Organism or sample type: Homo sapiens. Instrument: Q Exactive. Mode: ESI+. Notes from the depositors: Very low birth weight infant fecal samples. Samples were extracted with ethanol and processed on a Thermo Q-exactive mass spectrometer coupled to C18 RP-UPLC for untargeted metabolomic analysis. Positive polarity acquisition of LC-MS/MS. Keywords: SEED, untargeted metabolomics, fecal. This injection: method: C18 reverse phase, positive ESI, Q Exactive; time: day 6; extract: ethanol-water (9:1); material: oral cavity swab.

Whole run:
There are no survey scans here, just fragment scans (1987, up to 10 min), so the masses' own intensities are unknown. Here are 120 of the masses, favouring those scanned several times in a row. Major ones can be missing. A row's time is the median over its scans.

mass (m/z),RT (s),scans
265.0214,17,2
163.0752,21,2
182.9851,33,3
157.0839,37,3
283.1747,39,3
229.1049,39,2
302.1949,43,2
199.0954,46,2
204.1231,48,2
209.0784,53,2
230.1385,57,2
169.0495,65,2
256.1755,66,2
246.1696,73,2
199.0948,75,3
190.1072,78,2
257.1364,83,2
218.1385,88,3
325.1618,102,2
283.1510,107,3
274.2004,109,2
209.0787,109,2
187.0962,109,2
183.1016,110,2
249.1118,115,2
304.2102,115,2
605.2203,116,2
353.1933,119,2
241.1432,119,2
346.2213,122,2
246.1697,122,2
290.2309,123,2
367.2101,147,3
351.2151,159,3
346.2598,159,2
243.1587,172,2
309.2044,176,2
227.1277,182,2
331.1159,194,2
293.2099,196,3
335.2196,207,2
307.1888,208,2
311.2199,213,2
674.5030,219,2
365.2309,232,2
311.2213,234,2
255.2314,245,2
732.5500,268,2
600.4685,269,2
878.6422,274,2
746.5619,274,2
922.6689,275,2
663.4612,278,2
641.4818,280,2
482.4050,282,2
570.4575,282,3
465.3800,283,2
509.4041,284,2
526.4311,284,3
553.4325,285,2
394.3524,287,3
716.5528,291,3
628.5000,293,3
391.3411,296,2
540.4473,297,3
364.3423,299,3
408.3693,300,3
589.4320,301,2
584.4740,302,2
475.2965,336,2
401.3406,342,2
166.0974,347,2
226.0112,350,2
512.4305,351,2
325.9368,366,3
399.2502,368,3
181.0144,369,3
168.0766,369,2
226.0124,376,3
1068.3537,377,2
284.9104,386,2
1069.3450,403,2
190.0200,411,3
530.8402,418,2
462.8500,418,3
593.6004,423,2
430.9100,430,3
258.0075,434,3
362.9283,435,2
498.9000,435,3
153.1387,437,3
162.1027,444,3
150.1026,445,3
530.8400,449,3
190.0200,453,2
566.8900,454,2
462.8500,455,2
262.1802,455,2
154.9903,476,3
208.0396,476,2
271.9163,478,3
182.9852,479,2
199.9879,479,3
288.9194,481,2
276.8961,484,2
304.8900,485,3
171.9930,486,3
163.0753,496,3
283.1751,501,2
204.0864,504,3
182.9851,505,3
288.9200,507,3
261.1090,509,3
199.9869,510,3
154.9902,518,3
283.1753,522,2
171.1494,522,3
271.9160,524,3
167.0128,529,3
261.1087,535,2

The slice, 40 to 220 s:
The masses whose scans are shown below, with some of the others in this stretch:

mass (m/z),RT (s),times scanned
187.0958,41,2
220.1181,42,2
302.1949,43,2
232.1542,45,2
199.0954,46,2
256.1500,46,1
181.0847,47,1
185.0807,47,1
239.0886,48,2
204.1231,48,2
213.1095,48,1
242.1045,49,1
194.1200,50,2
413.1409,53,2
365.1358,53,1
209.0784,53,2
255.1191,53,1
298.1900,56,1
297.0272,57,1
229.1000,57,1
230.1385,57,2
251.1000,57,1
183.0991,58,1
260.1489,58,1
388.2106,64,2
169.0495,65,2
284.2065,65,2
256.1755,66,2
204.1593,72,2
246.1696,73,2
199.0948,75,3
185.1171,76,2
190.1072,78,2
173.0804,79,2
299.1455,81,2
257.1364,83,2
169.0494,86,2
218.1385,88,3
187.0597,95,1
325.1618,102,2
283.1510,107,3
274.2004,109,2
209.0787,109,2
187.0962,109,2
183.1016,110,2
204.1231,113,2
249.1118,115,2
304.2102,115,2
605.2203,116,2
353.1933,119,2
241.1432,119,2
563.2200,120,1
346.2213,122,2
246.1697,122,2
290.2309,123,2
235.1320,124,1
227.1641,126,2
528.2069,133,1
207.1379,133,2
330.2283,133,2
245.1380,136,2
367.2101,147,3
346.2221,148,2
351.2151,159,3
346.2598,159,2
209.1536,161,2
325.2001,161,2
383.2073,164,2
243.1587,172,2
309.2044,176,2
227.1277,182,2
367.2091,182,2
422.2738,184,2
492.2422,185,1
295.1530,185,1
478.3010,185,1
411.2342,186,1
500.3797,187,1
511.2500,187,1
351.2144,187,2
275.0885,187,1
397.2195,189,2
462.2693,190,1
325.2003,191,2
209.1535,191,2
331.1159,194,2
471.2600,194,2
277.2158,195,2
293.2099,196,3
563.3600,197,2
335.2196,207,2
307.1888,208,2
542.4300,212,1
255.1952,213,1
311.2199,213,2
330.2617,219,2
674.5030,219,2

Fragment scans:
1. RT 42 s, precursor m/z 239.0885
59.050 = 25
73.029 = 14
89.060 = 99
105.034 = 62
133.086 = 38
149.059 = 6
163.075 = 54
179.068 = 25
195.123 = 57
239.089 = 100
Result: Best ion formula, uncertain: C10H16NaO5+. A better scan would help confirm this.
Peaks: 59.050 = C3H7O+; 73.029 = C3H5O2+; 89.060 = C4H9O2+; 105.034 = C7H5O+; 133.086 = C6H13O3+; 149.059 = C9H9O2+; 163.075 = C10H11O2+; 179.068 = C8H12NaO3+ (loss of C2H4O2); 239.089 = precursor

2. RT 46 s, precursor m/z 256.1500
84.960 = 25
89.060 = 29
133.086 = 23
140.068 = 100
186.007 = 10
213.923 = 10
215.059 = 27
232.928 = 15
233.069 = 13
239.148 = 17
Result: Small ions: 89.060 C4H9O2+.

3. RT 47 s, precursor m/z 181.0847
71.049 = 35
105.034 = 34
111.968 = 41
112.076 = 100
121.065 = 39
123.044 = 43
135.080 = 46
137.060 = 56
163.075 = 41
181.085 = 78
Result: C10H13O3+; most likely C10H12O3 as [M+H]+. No structure assigned. A better scan would help confirm this.
Peaks: 71.049 = C4H7O+; 105.034 = C7H5O+ (loss of C3H8O2); 121.065 = C8H9O+ (loss of C2H4O2); 123.044 = C7H7O2+ (loss of C3H6O); 135.080 = C9H11O+ (loss of CH2O2); 137.060 = C8H9O2+ (loss of C2H4O); 163.075 = C10H11O2+ (loss of H2O); 181.085 = precursor

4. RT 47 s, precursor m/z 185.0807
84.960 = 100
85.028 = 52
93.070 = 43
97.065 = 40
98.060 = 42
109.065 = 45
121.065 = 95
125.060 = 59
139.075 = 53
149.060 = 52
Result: C9H13O4+; most likely C9H12O4 as [M+H]+. No structure assigned.
Peaks: 85.028 = C4H5O2+; 93.070 = C7H9+ (loss of C2H4O4); 97.065 = C6H9O+ (loss of C3H4O3); 109.065 = C7H9O+ (loss of C2H4O3); 121.065 = C8H9O+ (loss of CH2O2 + H2O); 125.060 = C7H9O2+ (loss of C2H4O2); 139.075 = C8H11O2+ (loss of CH2O2); 149.060 = C9H9O2+ (loss of 2 H2O)

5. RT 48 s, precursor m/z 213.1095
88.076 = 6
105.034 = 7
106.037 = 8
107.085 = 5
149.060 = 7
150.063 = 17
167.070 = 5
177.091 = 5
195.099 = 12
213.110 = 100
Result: Best ion formula, uncertain: C9H18NaO4+. The call may need more than this one scan.

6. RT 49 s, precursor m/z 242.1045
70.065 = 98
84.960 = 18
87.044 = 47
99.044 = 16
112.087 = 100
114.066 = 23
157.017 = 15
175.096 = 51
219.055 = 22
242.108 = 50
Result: Small ions: 70.065 C4H8N+.

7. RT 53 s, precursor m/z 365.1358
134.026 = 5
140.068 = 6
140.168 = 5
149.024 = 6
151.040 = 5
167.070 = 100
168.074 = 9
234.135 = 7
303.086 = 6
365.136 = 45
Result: Best ion formula, uncertain: C20H22NaO5+. A better scan would help confirm this.
Peaks: 149.024 = C8H5O3+; 151.040 = C8H7O3+; 167.070 = C9H11O3+; 365.136 = precursor

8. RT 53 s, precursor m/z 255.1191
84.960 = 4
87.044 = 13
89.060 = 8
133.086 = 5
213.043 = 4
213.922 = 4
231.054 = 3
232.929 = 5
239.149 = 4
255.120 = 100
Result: Small ions: 89.060 C4H9O2+, 87.044 C4H7O2+.

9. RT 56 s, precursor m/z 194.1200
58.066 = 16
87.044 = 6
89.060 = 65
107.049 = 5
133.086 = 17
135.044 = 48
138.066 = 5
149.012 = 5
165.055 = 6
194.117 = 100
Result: C11H16NO2+; most likely C11H15NO2 as [M+H]+. No structure assigned.
Peaks: 58.066 = C3H8N+; 87.044 = C4H7O2+; 107.049 = C7H7O+ (loss of C4H9NO); 135.044 = C8H7O2+ (loss of C3H9N); 194.117 = precursor

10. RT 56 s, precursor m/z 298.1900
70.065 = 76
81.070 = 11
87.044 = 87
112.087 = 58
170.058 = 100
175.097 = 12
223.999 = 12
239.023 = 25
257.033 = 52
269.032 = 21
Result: Small ions: 112.087 C5H10N3+, 87.044 C4H7O2+, 81.070 C6H9+, 70.065 C4H8N+.

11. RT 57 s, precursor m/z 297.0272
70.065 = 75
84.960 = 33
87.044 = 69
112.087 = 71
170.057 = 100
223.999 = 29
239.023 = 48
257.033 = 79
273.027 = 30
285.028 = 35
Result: Small ions: 87.044 C4H7O2+, 70.065 C4H8N+. Ranked ion formulas (unconfirmed): C11H10N2O6P+ 0.55. Top candidate: [M+H]+ of C11H9N2O6P.

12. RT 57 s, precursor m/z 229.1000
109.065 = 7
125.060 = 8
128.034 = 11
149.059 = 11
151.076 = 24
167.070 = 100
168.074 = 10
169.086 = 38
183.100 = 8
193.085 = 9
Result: Small ions: 125.060 C7H9O2+.

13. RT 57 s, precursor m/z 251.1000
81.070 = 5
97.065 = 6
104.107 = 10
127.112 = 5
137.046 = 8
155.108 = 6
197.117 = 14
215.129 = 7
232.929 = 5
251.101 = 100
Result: Small ions: 127.112 C8H15O+, 104.107 C5H14NO+, 97.065 C6H9O+, 81.070 C6H9+.

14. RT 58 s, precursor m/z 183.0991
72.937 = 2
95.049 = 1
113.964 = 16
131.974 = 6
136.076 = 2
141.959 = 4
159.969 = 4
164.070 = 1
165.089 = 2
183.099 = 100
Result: Composition C6H11N6O+; not identified further. A better scan would help confirm this.

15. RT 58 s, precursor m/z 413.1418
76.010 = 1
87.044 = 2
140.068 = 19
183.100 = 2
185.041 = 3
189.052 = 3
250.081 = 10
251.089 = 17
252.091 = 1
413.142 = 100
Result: C17H26NaO10+; most likely C17H26O10 as [M+Na]+. No structure assigned.
Peaks: 87.044 = C4H7O2+; 183.100 = C8H16NaO3+; 185.041 = C6H10NaO5+; 189.052 = C9H10NaO3+; 250.081 = C11H15NaO5+•; 251.089 = C11H16NaO5+; 413.142 = precursor
Chance of each structure for C17H26O10 [M+Na]+: COc1cc(CC(O)CO)cc(OC)c1OC1OC(CO)C(O)C(O)C1O 48%; other 52%

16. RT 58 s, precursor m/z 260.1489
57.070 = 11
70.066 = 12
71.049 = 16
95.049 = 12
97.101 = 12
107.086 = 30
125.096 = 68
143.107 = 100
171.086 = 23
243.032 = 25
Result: Best ion formula, uncertain: C12H22NO5+.
Peaks: 57.070 = C4H9+; 70.066 = C4H8N+; 71.049 = C4H7O+; 95.049 = C6H7O+; 97.101 = C7H13+; 107.086 = C8H11+; 125.096 = C8H13O+; 143.107 = C8H15O2+

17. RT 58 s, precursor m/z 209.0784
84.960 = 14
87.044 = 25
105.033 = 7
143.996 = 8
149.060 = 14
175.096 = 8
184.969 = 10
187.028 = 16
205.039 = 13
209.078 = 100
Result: Composition C9H14NaO4+; not identified further. This ion alone may not settle the call.

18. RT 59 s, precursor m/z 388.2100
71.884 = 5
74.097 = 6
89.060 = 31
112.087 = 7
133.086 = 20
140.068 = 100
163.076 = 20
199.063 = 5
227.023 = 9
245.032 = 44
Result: Best ion formula, uncertain: C22H30NO5+. A better scan would help confirm this.

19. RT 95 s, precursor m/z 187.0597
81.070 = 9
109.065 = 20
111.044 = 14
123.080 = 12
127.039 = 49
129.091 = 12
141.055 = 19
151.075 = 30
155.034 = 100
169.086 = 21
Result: C8H11O5+; most likely C8H10O5 as [M+H]+. No structure assigned.
Peaks: 81.070 = C6H9+; 109.065 = C7H9O+ (loss of CH2O4); 111.044 = C6H7O2+ (loss of C2H4O3); 127.039 = C6H7O3+ (loss of C2H4O2); 141.055 = C7H9O3+ (loss of CH2O2); 155.034 = C7H7O4+ (loss of CH4O)

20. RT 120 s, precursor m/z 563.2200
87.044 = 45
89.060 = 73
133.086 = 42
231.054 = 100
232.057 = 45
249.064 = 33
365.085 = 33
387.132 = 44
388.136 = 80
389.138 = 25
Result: Small ions: 89.060 C4H9O2+, 87.044 C4H7O2+.

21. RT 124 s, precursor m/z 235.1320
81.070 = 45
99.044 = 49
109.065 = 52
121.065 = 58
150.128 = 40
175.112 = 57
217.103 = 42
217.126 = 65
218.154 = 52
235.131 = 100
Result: Mass differences fit C2H4O2 to 175.112. Small ions: 81.070 C6H9+.

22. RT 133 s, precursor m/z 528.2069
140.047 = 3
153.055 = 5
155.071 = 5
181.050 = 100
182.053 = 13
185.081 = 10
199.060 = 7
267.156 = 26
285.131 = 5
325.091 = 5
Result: C24H34NO12+; most likely C24H30O12 as [M+NH4]+. No structure assigned. Class: Tannins.
Peaks: 153.055 = C8H9O3+; 155.071 = C8H11O3+; 181.050 = C9H9O4+; 185.081 = C9H13O4+; 199.060 = C9H11O5+; 325.091 = C15H17O8+

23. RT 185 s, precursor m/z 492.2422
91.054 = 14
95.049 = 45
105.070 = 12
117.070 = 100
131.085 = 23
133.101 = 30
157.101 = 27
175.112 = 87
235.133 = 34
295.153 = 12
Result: C22H38NO11+; most likely C22H34O11 as [M+NH4]+. No structure assigned.
Peaks: 91.054 = C7H7+; 95.049 = C6H7O+; 105.070 = C8H9+; 117.070 = C9H9+; 131.085 = C10H11+; 133.101 = C10H13+; 157.101 = C12H13+; 175.112 = C12H15O+; 235.133 = C14H19O3+; 295.153 = C16H23O5+

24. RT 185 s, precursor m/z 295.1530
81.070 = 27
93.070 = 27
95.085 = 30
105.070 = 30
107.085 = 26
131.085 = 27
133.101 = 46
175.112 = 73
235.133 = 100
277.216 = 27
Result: Best ion formula, uncertain: C14H24NaO5+. This ion alone may not settle the call.
Peaks: 81.070 = C6H9+; 93.070 = C7H9+; 95.085 = C7H11+; 105.070 = C8H9+; 107.085 = C8H11+; 131.085 = C10H11+; 133.101 = C10H13+; 175.112 = C12H15O+; 235.133 = C14H19O3+

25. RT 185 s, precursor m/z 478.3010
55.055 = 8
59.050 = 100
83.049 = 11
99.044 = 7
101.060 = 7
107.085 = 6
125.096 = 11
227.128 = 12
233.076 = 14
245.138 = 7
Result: C23H44NO9+; most likely C23H40O9 as [M+NH4]+. No structure assigned.
Peaks: 55.055 = C4H7+; 59.050 = C3H7O+; 83.049 = C5H7O+; 99.044 = C5H7O2+; 101.060 = C5H9O2+; 107.085 = C8H11+; 125.096 = C8H13O+; 227.128 = C12H19O4+; 245.138 = C12H21O5+

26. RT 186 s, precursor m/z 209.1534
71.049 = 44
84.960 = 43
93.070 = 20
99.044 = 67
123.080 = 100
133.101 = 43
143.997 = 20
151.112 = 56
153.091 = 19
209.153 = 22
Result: C13H21O2+; most likely C13H20O2 as [M+H]+. No structure assigned.
Peaks: 71.049 = C4H7O+; 93.070 = C7H9+; 99.044 = C5H7O2+; 123.080 = C8H11O+ (loss of C5H10O); 133.101 = C10H13+ (loss of C3H8O2); 151.112 = C10H15O+ (loss of C3H6O); 153.091 = C9H13O2+ (loss of C4H8); 209.153 = precursor
Chance of each structure for C13H20O2 [M+H]+: CC(=O)C=CC12OC1(C)CCCC2(C)C 11%; 3,5,5-trimethyl-4-(3-oxobutyl)cyclohex-2-en-1-one, CC(=O)CCC1C(C)=CC(=O)CC1(C)C 9%; other 80%

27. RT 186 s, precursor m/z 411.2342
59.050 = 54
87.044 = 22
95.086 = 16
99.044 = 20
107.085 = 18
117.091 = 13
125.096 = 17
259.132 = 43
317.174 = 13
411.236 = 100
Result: Best ion formula, uncertain: C20H36NaO7+. This ion alone may not settle the call.
Peaks: 59.050 = C3H7O+; 87.044 = C4H7O2+; 95.086 = C7H11+; 99.044 = C5H7O2+; 107.085 = C8H11+; 117.091 = C6H13O2+; 125.096 = C8H13O+; 411.236 = precursor

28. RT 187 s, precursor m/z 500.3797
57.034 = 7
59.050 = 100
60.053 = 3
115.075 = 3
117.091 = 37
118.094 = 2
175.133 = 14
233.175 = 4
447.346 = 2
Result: Likely PPG (8), CC(O)COC(C)COC(C)COC(C)COC(C)COC(C)COC(C)COC(C)CO (C24H50O9, [M+NH4]+). Class: Organooxygen compounds.
Peaks: 57.034 = C3H5O+; 59.050 = C3H7O+; 117.091 = C6H13O2+; 175.133 = C9H19O3+; 233.175 = C12H25O4+
Chance of each structure for C24H50O9 [M+NH4]+: PPG (8), CC(O)COC(C)COC(C)COC(C)COC(C)COC(C)COC(C)COC(C)CO 72%; CC(O)COC(C)COC(C)COC(C)COCC(C)OCC(C)OCC(C)OCC(C)O 6%; other 22%

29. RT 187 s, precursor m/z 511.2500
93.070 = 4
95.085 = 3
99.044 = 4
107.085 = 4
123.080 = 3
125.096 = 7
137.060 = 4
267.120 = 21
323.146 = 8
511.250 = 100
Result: Best ion formula, uncertain: C24H40NaO10+.
Peaks: 93.070 = C7H9+; 95.085 = C7H11+; 99.044 = C5H7O2+; 107.085 = C8H11+; 123.080 = C8H11O+; 125.096 = C8H13O+; 137.060 = C8H9O2+; 267.120 = C12H20NaO5+; 323.146 = C15H24NaO6+; 511.250 = precursor

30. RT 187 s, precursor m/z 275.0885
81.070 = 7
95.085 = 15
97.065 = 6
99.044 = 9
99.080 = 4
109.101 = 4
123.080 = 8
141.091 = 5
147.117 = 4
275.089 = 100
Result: C13H16NaO5+; most likely C13H16O5 as [M+Na]+. No structure assigned.
Peaks: 81.070 = C6H9+; 95.085 = C7H11+; 97.065 = C6H9O+; 99.044 = C5H7O2+; 99.080 = C6H11O+; 109.101 = C8H13+; 123.080 = C8H11O+; 141.091 = C8H13O2+; 147.117 = C11H15+; 275.089 = precursor

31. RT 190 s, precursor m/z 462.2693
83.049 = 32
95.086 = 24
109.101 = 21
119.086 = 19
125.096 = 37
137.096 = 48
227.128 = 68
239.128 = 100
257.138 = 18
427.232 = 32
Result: C22H40NO9+; most likely C22H36O9 as [M+NH4]+. No structure assigned.
Peaks: 83.049 = C5H7O+; 95.086 = C7H11+; 109.101 = C8H13+; 119.086 = C9H11+; 125.096 = C8H13O+; 137.096 = C9H13O+; 227.128 = C12H19O4+; 239.128 = C13H19O4+; 257.138 = C13H21O5+; 427.232 = C22H35O8+ (loss of H2O + NH3)

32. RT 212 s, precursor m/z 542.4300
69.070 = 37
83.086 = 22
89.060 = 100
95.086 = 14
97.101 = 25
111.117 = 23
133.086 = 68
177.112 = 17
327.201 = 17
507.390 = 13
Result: C27H60NO9+; most likely C27H56O9 as [M+NH4]+. No structure assigned.
Peaks: 69.070 = C5H9+; 83.086 = C6H11+; 89.060 = C4H9O2+; 95.086 = C7H11+; 97.101 = C7H13+; 111.117 = C8H15+; 133.086 = C6H13O3+; 177.112 = C8H17O4+; 327.201 = C14H31O8+; 507.390 = C27H55O8+ (loss of H2O + NH3)

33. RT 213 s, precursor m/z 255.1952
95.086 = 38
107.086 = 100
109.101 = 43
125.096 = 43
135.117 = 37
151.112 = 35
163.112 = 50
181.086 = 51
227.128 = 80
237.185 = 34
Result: C15H27O3+; most likely C15H26O3 as [M+H]+. No structure assigned.
Peaks: 95.086 = C7H11+; 107.086 = C8H11+; 109.101 = C8H13+; 125.096 = C8H13O+; 135.117 = C10H15+; 151.112 = C10H15O+; 237.185 = C15H25O2+ (loss of H2O)

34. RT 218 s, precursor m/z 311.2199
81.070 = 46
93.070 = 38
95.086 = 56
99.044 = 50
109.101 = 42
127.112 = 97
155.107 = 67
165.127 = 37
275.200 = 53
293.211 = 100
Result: Composition C18H31O4+; not identified further.
Peaks: 81.070 = C6H9+; 93.070 = C7H9+; 95.086 = C7H11+; 99.044 = C5H7O2+; 109.101 = C8H13+; 127.112 = C8H15O+; 155.107 = C9H15O2+; 165.127 = C11H17O+; 275.200 = C18H27O2+ (loss of 2 H2O); 293.211 = C18H29O3+ (loss of H2O)

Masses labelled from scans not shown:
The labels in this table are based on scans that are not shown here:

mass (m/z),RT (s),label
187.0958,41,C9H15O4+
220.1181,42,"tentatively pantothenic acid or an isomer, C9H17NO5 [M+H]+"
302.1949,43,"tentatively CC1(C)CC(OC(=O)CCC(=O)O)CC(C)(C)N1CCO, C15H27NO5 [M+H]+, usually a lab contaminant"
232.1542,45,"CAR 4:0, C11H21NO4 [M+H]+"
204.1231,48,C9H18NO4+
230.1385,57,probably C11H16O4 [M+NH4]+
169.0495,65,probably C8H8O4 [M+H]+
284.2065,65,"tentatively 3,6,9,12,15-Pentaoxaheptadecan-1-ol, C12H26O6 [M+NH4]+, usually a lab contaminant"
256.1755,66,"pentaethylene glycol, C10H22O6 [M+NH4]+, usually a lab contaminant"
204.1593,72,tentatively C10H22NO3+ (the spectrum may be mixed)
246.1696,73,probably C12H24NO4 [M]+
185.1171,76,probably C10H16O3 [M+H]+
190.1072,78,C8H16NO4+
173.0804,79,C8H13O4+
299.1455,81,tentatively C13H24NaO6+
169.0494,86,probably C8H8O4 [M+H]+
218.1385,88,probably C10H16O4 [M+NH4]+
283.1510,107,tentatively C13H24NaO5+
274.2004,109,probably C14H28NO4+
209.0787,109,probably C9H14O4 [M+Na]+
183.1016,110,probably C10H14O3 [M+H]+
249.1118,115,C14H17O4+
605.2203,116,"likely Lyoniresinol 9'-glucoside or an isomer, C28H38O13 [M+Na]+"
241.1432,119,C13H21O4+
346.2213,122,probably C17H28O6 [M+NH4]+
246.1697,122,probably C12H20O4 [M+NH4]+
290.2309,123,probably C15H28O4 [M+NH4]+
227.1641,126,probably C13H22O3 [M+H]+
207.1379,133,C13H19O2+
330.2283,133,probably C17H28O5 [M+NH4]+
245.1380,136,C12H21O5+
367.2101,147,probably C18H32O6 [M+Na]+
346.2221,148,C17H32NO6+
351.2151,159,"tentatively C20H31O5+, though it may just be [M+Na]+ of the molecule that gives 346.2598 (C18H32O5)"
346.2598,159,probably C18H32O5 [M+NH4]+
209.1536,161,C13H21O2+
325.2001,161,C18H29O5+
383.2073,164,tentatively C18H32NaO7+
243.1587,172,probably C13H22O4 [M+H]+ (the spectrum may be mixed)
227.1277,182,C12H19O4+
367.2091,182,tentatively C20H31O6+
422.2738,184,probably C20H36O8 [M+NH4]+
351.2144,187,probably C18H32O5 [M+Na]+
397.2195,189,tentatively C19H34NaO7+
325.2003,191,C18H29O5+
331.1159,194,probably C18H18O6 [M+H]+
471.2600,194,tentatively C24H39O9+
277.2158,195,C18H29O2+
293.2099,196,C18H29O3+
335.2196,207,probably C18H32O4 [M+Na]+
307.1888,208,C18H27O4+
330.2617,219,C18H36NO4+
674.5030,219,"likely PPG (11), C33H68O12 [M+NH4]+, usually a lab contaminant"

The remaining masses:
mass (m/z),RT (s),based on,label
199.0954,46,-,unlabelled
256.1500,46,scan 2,unlabelled
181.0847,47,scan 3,probably C10H12O3 [M+H]+
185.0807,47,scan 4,probably C9H12O4 [M+H]+
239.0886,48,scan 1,tentatively C10H16NaO5+
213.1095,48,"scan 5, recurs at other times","tentatively C9H18NaO4+ (perhaps background, or a peak's tail)"
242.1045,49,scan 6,unlabelled
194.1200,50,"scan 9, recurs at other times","probably C11H15NO2 [M+H]+ (perhaps background, or a peak's tail)"
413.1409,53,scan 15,probably C17H26O10 [M+Na]+
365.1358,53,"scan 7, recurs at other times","tentatively C20H22NaO5+ (perhaps background, or a peak's tail)"
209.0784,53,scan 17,probably C9H14NaO4+
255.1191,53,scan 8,unlabelled
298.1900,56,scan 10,unlabelled
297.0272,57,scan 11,unlabelled
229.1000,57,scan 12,unlabelled
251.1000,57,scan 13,unlabelled
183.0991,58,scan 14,probably C6H11N6O+
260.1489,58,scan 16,tentatively C12H22NO5+
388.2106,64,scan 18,tentatively C22H30NO5+
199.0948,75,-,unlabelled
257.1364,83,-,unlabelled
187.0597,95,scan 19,probably C8H10O5 [M+H]+
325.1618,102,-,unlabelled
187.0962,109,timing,probably [M+H]+ of the molecule that gives 209.0787 (C9H14O4)
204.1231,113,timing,probably [M+NH4]+ of the molecule that gives 209.0787 (C9H14O4)
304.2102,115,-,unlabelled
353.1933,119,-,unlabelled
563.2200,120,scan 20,unlabelled
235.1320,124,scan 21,unlabelled
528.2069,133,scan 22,probably C24H30O12 [M+NH4]+
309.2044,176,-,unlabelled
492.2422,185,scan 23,probably C22H34O11 [M+NH4]+
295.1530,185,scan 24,tentatively C14H24NaO5+
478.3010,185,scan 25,probably C23H40O9 [M+NH4]+
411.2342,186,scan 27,tentatively C20H36NaO7+
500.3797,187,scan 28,"likely PPG (8), C24H50O9 [M+NH4]+, usually a lab contaminant"
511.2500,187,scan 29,tentatively C24H40NaO10+
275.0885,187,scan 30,probably C13H16O5 [M+Na]+
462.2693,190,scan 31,probably C22H36O9 [M+NH4]+
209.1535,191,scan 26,probably C13H20O2 [M+H]+
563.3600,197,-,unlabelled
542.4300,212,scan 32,probably C27H56O9 [M+NH4]+
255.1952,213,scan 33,probably C15H26O3 [M+H]+
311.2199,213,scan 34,C18H31O4+

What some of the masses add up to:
- At 109 s, 3 masses probably come from one molecule, C9H14O4: 209.0787 [M+Na]+, 187.0962 [M+H]+ and 204.1231 [M+NH4]+.